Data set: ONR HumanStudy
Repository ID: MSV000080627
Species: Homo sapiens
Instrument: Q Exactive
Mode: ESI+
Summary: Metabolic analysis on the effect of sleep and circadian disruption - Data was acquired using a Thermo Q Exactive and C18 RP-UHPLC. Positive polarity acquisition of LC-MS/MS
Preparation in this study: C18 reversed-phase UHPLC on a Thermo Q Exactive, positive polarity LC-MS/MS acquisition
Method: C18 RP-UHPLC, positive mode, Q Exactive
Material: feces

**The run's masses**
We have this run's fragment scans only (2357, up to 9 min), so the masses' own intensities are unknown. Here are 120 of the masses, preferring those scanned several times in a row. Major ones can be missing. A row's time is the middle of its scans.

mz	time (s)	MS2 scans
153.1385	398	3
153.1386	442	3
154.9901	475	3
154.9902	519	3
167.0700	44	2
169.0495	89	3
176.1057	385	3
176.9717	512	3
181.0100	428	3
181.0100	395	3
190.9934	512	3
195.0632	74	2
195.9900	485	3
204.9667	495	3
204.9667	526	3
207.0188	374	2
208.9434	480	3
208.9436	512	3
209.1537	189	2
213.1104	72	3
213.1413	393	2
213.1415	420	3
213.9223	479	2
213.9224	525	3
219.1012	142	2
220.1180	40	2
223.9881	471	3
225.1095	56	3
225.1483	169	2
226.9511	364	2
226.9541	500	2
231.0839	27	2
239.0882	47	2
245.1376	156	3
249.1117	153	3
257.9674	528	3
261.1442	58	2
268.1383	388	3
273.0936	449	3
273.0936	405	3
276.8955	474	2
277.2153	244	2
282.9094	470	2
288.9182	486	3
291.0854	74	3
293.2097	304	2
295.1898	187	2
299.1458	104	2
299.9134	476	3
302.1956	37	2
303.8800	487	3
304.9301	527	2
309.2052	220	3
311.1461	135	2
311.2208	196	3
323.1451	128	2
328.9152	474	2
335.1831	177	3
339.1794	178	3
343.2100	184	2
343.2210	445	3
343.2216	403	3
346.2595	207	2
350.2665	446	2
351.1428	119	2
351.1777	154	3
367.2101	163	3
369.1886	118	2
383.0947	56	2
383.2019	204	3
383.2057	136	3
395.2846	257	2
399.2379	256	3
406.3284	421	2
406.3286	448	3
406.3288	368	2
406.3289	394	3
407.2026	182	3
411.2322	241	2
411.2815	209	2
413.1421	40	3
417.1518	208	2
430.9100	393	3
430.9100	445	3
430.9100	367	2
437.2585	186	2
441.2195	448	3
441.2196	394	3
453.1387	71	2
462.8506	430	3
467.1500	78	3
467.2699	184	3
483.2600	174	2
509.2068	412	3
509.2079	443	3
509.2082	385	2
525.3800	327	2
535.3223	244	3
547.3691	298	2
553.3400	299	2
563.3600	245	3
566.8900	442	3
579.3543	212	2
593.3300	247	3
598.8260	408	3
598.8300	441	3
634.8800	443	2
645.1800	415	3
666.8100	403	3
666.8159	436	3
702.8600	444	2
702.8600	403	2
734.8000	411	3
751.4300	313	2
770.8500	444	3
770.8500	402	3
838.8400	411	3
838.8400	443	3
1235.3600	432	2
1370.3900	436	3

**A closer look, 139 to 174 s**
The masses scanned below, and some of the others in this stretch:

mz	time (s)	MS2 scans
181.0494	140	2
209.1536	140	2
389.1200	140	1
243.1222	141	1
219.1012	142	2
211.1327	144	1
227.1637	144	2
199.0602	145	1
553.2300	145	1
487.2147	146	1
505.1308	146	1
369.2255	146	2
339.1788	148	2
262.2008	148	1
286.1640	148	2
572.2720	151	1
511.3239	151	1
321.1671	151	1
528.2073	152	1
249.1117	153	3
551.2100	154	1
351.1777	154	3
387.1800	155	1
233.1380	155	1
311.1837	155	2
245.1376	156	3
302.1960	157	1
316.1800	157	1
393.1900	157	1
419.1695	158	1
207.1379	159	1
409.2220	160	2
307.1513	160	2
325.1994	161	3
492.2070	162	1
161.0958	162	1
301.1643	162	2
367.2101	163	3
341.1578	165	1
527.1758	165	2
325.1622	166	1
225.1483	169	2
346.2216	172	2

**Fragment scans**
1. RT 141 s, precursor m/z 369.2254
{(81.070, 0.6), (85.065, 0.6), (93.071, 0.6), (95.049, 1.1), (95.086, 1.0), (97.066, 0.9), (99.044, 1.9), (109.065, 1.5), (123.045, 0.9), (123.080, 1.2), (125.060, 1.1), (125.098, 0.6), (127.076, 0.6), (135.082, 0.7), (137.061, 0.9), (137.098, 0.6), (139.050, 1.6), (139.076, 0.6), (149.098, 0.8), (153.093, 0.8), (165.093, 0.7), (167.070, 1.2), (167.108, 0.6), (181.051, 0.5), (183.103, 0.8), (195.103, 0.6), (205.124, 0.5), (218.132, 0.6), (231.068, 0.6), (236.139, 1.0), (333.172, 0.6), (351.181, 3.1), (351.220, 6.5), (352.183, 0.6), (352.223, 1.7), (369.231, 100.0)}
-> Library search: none. No confident formula. Fragments with one fitting formula: 127.076 C7H11O2+, 95.086 C7H11+, 93.071 C7H9+, 81.070 C6H9+.

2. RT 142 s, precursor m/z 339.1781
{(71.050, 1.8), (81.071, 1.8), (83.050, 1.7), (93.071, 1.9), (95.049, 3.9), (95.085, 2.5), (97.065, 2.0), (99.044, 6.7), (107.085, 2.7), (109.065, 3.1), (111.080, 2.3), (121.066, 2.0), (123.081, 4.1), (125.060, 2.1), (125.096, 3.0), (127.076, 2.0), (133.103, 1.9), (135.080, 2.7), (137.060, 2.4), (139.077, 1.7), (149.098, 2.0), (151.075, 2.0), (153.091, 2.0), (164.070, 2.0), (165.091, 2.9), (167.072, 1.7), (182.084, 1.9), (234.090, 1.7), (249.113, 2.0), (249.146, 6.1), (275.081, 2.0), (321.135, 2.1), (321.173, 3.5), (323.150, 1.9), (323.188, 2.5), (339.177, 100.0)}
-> Ion formula probably C18H27O6+. This spectrum alone may not be enough to confirm it.
Structure candidates for C18H26O6 [M+H]+, most likely first:
- bis(3-hydroxy-2,2-dimethylpropyl) benzene-1,4-dicarboxylate, CC(C)(CO)COC(=O)c1ccc(C(=O)OCC(C)(C)CO)cc1 0.10
- bis(5-hydroxypentyl) benzene-1,4-dicarboxylate, O=C(OCCCCCO)c1ccc(C(=O)OCCCCCO)cc1 0.06
- none of these 0.84
Peaks:
- 71.050 C4H7O+
- 81.071 C6H9+
- 83.050 C5H7O+
- 93.071 C7H9+
- 95.049 C6H7O+
- 95.085 C7H11+
- 97.065 C6H9O+
- 99.044 C5H7O2+
- 107.085 C8H11+
- 109.065 C7H9O+
- 111.080 C7H11O+
- 121.066 C8H9O+
- 125.060 C7H9O2+
- 127.076 C7H11O2+
- 137.060 C8H9O2+
- 151.075 C9H11O2+ (loss of C9H16O4)
- 153.091 C9H13O2+ (loss of C9H14O4)
- 165.091 C10H13O2+ (loss of C8H14O4)
- 249.113 C14H17O4+ (loss of C4H10O2)
- 323.150 C17H23O6+ (loss of CH4)
- 339.177 C18H27O6+ (precursor)

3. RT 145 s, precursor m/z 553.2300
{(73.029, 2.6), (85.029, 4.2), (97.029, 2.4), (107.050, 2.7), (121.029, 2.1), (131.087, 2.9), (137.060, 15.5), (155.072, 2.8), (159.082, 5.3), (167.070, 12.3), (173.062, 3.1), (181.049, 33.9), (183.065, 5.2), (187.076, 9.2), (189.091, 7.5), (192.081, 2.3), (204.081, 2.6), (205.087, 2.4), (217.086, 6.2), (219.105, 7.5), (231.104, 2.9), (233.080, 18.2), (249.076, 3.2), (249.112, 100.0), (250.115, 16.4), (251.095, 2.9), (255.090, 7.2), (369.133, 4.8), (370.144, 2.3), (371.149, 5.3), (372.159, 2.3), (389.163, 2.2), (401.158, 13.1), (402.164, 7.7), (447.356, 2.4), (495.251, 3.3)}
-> Likely formula C27H36O12 ([M+H]+, ion C27H37O12+).
Peaks:
- 85.029 C4H5O2+
- 137.060 C8H9O2+
- 167.070 C9H11O3+
- 181.049 C9H9O4+
- 183.065 C9H11O4+
- 187.076 C12H11O2+
- 189.091 C12H13O2+
- 217.086 C13H13O3+
- 233.080 C13H13O4+
- 249.112 C14H17O4+
- 371.149 C21H23O6+ (loss of C6H14O6)
- 401.158 C22H25O7+ (loss of C5H12O5)

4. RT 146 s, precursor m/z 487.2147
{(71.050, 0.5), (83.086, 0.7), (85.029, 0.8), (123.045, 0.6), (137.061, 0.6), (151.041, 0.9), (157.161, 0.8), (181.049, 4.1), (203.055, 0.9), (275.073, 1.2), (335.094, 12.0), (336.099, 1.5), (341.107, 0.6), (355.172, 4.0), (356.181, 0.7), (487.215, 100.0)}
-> Likely formula C21H36O11 ([M+Na]+, ion C21H36NaO11+).
Peaks:
- 71.050 C4H7O+
- 83.086 C6H11+
- 85.029 C4H5O2+
- 123.045 C7H7O2+
- 181.049 C9H9O4+
- 203.055 C8H11O6+
- 275.073 C9H16NaO8+
- 335.094 C11H20NaO10+ (loss of C10H16O)
- 355.172 C16H28NaO7+ (loss of C5H8O4)
- 487.215 C21H36NaO11+ (precursor)

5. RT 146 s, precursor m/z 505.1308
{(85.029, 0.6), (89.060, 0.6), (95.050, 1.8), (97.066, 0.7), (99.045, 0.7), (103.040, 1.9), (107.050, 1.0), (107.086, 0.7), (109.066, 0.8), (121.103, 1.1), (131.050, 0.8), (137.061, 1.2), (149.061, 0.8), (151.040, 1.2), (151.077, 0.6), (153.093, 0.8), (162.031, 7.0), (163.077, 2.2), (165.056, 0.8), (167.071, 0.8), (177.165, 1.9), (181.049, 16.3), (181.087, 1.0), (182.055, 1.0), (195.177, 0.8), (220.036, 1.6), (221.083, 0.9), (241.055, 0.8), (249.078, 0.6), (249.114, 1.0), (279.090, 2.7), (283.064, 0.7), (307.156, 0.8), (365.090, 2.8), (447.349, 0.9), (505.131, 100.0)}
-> Likely formula C22H26O12 ([M+Na]+, ion C22H26NaO12+). Class: Tannins. This ion alone may not settle the call.
Peaks:
- 95.050 C6H7O+
- 97.066 C6H9O+
- 99.045 C5H7O2+
- 103.040 C4H7O3+
- 107.050 C7H7O+
- 107.086 C8H11+
- 109.066 C7H9O+
- 131.050 C9H7O+
- 149.061 C9H9O2+
- 151.040 C8H7O3+
- 165.056 C9H9O3+
- 167.071 C9H11O3+
- 181.049 C9H9O4+
- 241.055 C7H13O9+
- 307.156 C17H23O5+ (loss of C5H3NaO7)
- 505.131 C22H26NaO12+ (precursor)

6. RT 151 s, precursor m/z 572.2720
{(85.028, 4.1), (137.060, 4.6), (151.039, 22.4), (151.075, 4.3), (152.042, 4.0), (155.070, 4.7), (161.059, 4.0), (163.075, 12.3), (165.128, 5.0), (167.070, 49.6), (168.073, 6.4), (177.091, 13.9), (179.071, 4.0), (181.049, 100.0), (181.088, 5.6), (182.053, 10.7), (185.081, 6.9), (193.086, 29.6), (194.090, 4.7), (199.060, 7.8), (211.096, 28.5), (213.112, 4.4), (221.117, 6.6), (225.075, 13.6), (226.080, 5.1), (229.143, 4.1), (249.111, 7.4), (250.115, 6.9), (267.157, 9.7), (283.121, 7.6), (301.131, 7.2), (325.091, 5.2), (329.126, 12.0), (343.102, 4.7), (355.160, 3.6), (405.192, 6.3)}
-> Likely formula C27H38O12 ([M+NH4]+, ion C27H42NO12+).
Structure candidates for C27H38O12 [M+NH4]+, most likely first:
- Ssioriside, COc1cc(CC(CO)C(COC2OCC(O)C(O)C2O)Cc2cc(OC)c(O)c(OC)c2)cc(OC)c1O 0.11
- none of these 0.89
Peaks:
- 85.028 C4H5O2+
- 137.060 C8H9O2+
- 151.039 C8H7O3+
- 151.075 C9H11O2+
- 155.070 C8H11O3+
- 163.075 C10H11O2+
- 165.128 C11H17O+
- 167.070 C9H11O3+
- 177.091 C11H13O2+
- 179.071 C10H11O3+
- 181.049 C9H9O4+
- 185.081 C9H13O4+
- 193.086 C11H13O3+
- 199.060 C9H11O5+
- 211.096 C11H15O4+
- 213.112 C11H17O4+
- 221.117 C13H17O3+
- 225.075 C11H13O5+
- 229.143 C12H21O4+
- 249.111 C14H17O4+
- 325.091 C15H17O8+
- 329.126 C15H21O8+
- 343.102 C15H19O9+
- 405.192 C22H29O7+ (loss of C5H13NO5)

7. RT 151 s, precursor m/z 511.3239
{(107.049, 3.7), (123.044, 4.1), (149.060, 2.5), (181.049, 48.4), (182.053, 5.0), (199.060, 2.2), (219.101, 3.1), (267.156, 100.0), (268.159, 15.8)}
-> Composition C26H48NaO8+; not identified further.
Peaks:
- 123.044 C7H7O2+
- 181.049 C9H9O4+
- 267.156 C13H24NaO4+

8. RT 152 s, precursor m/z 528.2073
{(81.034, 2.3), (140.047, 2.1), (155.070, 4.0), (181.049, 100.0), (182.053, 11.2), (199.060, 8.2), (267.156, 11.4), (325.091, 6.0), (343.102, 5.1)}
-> Likely formula C24H30O12 ([M+NH4]+, ion C24H34NO12+). Class: Tannins. This scan alone may not settle the call.
Peaks:
- 155.070 C8H11O3+
- 181.049 C9H9O4+
- 199.060 C9H11O5+
- 325.091 C15H17O8+
- 343.102 C15H19O9+ (loss of C9H15NO3)

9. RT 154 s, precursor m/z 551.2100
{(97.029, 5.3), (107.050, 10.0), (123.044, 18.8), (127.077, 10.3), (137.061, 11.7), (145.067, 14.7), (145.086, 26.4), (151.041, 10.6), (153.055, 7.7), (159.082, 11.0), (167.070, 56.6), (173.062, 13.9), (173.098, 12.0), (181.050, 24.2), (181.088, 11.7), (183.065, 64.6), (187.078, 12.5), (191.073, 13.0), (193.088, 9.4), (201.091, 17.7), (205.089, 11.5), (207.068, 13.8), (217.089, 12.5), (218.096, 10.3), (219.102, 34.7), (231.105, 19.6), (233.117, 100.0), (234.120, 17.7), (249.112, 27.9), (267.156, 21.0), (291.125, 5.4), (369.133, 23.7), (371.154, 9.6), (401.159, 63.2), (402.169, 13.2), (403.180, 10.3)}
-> Composition C27H35O12+; not identified further.
Peaks:
- 97.029 C5H5O2+
- 107.050 C7H7O+
- 123.044 C7H7O2+
- 127.077 C7H11O2+
- 145.086 C7H13O3+
- 153.055 C8H9O3+
- 167.070 C9H11O3+
- 181.050 C9H9O4+
- 183.065 C9H11O4+
- 201.091 C13H13O2+
- 219.102 C13H15O3+
- 233.117 C14H17O3+
- 249.112 C14H17O4+
- 291.125 C16H19O5+
- 369.133 C21H21O6+ (loss of C6H14O6)
- 371.154 C14H27O11+ (loss of C13H8O)
- 401.159 C22H25O7+ (loss of C5H10O5)

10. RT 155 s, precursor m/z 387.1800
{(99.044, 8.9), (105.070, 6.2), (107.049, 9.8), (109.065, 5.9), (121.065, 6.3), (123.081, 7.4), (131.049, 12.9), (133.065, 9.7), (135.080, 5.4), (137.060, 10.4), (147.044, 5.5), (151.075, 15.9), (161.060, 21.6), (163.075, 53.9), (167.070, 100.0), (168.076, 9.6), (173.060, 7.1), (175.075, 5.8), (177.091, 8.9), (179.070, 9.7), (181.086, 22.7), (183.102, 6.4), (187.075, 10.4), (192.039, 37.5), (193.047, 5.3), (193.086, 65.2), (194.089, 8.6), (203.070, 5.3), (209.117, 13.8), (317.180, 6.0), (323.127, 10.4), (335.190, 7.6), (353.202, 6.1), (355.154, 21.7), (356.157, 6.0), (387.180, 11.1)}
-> Composition C22H27O6+; not identified further.
Peaks:
- 99.044 C5H7O2+
- 105.070 C8H9+
- 107.049 C7H7O+
- 109.065 C7H9O+
- 121.065 C8H9O+
- 131.049 C9H7O+
- 133.065 C9H9O+
- 137.060 C8H9O2+
- 147.044 C9H7O2+
- 151.075 C9H11O2+
- 161.060 C10H9O2+
- 163.075 C10H11O2+
- 167.070 C9H11O3+
- 173.060 C11H9O2+
- 175.075 C11H11O2+
- 177.091 C11H13O2+
- 179.070 C10H11O3+
- 181.086 C10H13O3+
- 183.102 C10H15O3+
- 187.075 C12H11O2+
- 193.086 C11H13O3+ (loss of C11H14O3)
- 203.070 C12H11O3+ (loss of C10H16O3)
- 209.117 C12H17O3+ (loss of C10H10O3)
- 323.127 C20H19O4+
- 355.154 C21H23O5+ (loss of CH4O)
- 387.180 C22H27O6+ (precursor)

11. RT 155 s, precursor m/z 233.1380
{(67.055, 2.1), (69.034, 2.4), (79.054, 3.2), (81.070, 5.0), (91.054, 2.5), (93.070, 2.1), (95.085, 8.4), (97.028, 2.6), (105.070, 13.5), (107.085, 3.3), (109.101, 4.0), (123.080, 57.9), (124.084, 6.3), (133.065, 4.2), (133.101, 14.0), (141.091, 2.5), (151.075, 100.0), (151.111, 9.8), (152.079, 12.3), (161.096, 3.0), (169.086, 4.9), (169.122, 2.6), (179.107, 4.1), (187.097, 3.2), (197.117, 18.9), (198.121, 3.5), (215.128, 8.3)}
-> Likely formula C11H20O5 ([M+H]+, ion C11H21O5+).
Peaks:
- 81.070 C6H9+ (loss of C5H12O5)
- 95.085 C7H11+ (loss of C4H10O5)
- 105.070 C8H9+
- 109.101 C8H13+ (loss of C3H8O5)
- 133.065 C9H9O+
- 133.101 C10H13+
- 151.075 C9H11O2+
- 151.111 C10H15O+
- 169.086 C9H13O3+
- 179.107 C11H15O2+ (loss of 3 H2O)
- 197.117 C11H17O3+ (loss of 2 H2O)
- 215.128 C11H19O4+ (loss of H2O)

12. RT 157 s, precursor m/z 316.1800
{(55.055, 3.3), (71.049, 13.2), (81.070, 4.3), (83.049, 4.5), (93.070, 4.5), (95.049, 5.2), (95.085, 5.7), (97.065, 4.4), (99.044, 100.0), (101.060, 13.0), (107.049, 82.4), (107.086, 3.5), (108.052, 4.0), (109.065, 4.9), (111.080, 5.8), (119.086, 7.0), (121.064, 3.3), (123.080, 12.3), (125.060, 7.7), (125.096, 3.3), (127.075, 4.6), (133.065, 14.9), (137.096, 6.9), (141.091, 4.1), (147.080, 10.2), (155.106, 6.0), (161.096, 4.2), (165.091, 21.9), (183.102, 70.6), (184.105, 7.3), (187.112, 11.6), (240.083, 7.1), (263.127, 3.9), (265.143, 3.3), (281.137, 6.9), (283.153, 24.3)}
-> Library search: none. No confident formula. Fragments with one fitting formula: 119.086 C9H11+, 95.085 C7H11+.

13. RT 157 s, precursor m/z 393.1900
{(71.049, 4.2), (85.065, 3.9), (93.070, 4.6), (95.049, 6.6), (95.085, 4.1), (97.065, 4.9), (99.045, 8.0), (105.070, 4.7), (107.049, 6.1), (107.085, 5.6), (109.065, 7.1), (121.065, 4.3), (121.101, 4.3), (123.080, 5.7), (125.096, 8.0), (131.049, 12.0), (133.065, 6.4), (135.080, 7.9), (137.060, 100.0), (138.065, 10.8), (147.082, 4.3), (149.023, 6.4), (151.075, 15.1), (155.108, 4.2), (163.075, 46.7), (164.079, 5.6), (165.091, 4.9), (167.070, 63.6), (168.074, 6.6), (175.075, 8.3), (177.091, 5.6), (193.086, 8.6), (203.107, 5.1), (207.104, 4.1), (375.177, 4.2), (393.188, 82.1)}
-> Likely formula C21H28O7 ([M+H]+, ion C21H29O7+). Class: Dibenzylbutane lignans.
Structure candidates for C21H28O7 [M+H]+, most likely first:
- COc1cc(CC(CO)C(CO)Cc2cc(OC)c(O)c(OC)c2)ccc1O 0.44
- none of these 0.56
Peaks:
- 71.049 C4H7O+
- 93.070 C7H9+
- 95.049 C6H7O+
- 95.085 C7H11+
- 97.065 C6H9O+
- 99.045 C5H7O2+
- 105.070 C8H9+
- 107.049 C7H7O+
- 107.085 C8H11+
- 109.065 C7H9O+
- 121.065 C8H9O+
- 131.049 C9H7O+
- 133.065 C9H9O+
- 137.060 C8H9O2+
- 149.023 C8H5O3+
- 151.075 C9H11O2+
- 163.075 C10H11O2+
- 165.091 C10H13O2+
- 167.070 C9H11O3+
- 175.075 C11H11O2+
- 177.091 C11H13O2+
- 193.086 C11H13O3+
- 203.107 C13H15O2+ (loss of C8H14O5)
- 375.177 C21H27O6+ (loss of H2O)
- 393.188 C21H29O7+ (precursor)

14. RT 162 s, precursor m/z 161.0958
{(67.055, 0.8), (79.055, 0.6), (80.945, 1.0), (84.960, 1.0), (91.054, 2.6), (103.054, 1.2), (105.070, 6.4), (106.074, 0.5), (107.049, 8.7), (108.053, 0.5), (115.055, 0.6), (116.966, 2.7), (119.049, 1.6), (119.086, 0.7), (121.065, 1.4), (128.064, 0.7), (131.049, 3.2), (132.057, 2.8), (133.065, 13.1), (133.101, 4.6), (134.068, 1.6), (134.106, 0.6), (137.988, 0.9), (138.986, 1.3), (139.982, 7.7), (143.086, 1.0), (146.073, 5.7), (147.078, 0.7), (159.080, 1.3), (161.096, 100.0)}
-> Composition C11H13O+; not identified further.
Peaks:
- 67.055 C5H7+ (loss of C6H6O)
- 79.055 C6H7+ (loss of C5H6O)
- 91.054 C7H7+ (loss of C4H6O)
- 103.054 C8H7+ (loss of C3H6O)
- 105.070 C8H9+ (loss of C3H4O)
- 107.049 C7H7O+ (loss of C4H6)
- 115.055 C9H7+ (loss of C2H6O)
- 119.049 C8H7O+ (loss of C3H6)
- 119.086 C9H11+ (loss of C2H2O)
- 121.065 C8H9O+ (loss of C3H4)
- 131.049 C9H7O+ (loss of C2H6)
- 133.065 C9H9O+ (loss of C2H4)
- 133.101 C10H13+ (loss of CO)
- 143.086 C11H11+ (loss of H2O)
- 161.096 C11H13O+ (precursor)

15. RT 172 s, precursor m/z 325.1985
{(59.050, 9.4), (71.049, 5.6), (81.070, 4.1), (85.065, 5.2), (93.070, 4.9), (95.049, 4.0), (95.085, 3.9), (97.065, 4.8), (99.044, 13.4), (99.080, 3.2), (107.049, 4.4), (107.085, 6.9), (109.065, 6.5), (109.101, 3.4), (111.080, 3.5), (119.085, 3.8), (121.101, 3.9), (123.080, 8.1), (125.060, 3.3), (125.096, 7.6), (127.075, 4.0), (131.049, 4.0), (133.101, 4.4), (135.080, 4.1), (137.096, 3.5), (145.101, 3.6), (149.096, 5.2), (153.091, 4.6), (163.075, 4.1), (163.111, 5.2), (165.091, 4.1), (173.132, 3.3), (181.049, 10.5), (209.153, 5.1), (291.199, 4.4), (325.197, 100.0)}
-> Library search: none. Ranked ion formulas (unconfirmed): C18H29O5+ 0.23. Fragments with one fitting formula: 145.101 C11H13+, 133.101 C10H13+, 119.085 C9H11+, 109.101 C8H13+, 107.085 C8H11+, 95.085 C7H11+, 93.070 C7H9+, 81.070 C6H9+, 59.050 C3H7O+.

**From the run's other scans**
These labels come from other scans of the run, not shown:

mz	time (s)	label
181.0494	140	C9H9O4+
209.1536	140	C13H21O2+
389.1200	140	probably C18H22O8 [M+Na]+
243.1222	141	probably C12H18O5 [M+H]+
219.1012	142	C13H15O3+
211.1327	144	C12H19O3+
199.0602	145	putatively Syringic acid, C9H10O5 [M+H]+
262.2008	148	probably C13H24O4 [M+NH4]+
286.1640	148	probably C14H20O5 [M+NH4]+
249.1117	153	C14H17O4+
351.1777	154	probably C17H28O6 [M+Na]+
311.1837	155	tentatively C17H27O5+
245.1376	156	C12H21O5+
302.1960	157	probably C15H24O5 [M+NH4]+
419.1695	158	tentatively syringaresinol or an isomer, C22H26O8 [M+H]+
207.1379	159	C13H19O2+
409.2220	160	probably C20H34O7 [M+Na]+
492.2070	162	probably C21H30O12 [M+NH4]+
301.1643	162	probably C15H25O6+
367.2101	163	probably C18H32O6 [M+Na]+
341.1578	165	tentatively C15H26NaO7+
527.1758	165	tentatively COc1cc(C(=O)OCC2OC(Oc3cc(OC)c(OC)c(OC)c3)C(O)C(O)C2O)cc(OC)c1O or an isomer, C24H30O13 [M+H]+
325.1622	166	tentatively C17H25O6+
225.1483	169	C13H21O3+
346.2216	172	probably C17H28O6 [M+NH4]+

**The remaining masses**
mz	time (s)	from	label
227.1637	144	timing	probably [M+H-H2O]+ of the molecule that gives 262.2008 (C13H24O4)
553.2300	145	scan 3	probably C27H36O12 [M+H]+
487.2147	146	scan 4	probably C21H36O11 [M+Na]+
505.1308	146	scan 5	probably C22H26O12 [M+Na]+
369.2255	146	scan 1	unknown
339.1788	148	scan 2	tentatively C18H27O6+
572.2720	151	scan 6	probably C27H38O12 [M+NH4]+
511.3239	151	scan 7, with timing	probably [2M+Na]+ of the molecule that gives 262.2008 (C13H24O4)
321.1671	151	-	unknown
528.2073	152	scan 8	probably C24H30O12 [M+NH4]+
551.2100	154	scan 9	C27H35O12+
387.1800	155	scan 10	C22H27O6+
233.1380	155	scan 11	probably C11H20O5 [M+H]+
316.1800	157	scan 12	unknown
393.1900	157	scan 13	probably C21H28O7 [M+H]+
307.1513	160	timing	probably [M+Na]+ of the molecule that gives 302.1960 (C15H24O5)
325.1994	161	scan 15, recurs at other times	unknown (perhaps background, or a peak's tail)
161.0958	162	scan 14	C11H13O+

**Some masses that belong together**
- At 148 s, 3 masses probably come from one molecule, C13H24O4: 262.2008 [M+NH4]+, 227.1637 [M+H-H2O]+ and 511.3239 [2M+Na]+.
- At 157 s, 2 masses probably come from one molecule, C15H24O5: 302.1960 [M+NH4]+ and 307.1513 [M+Na]+.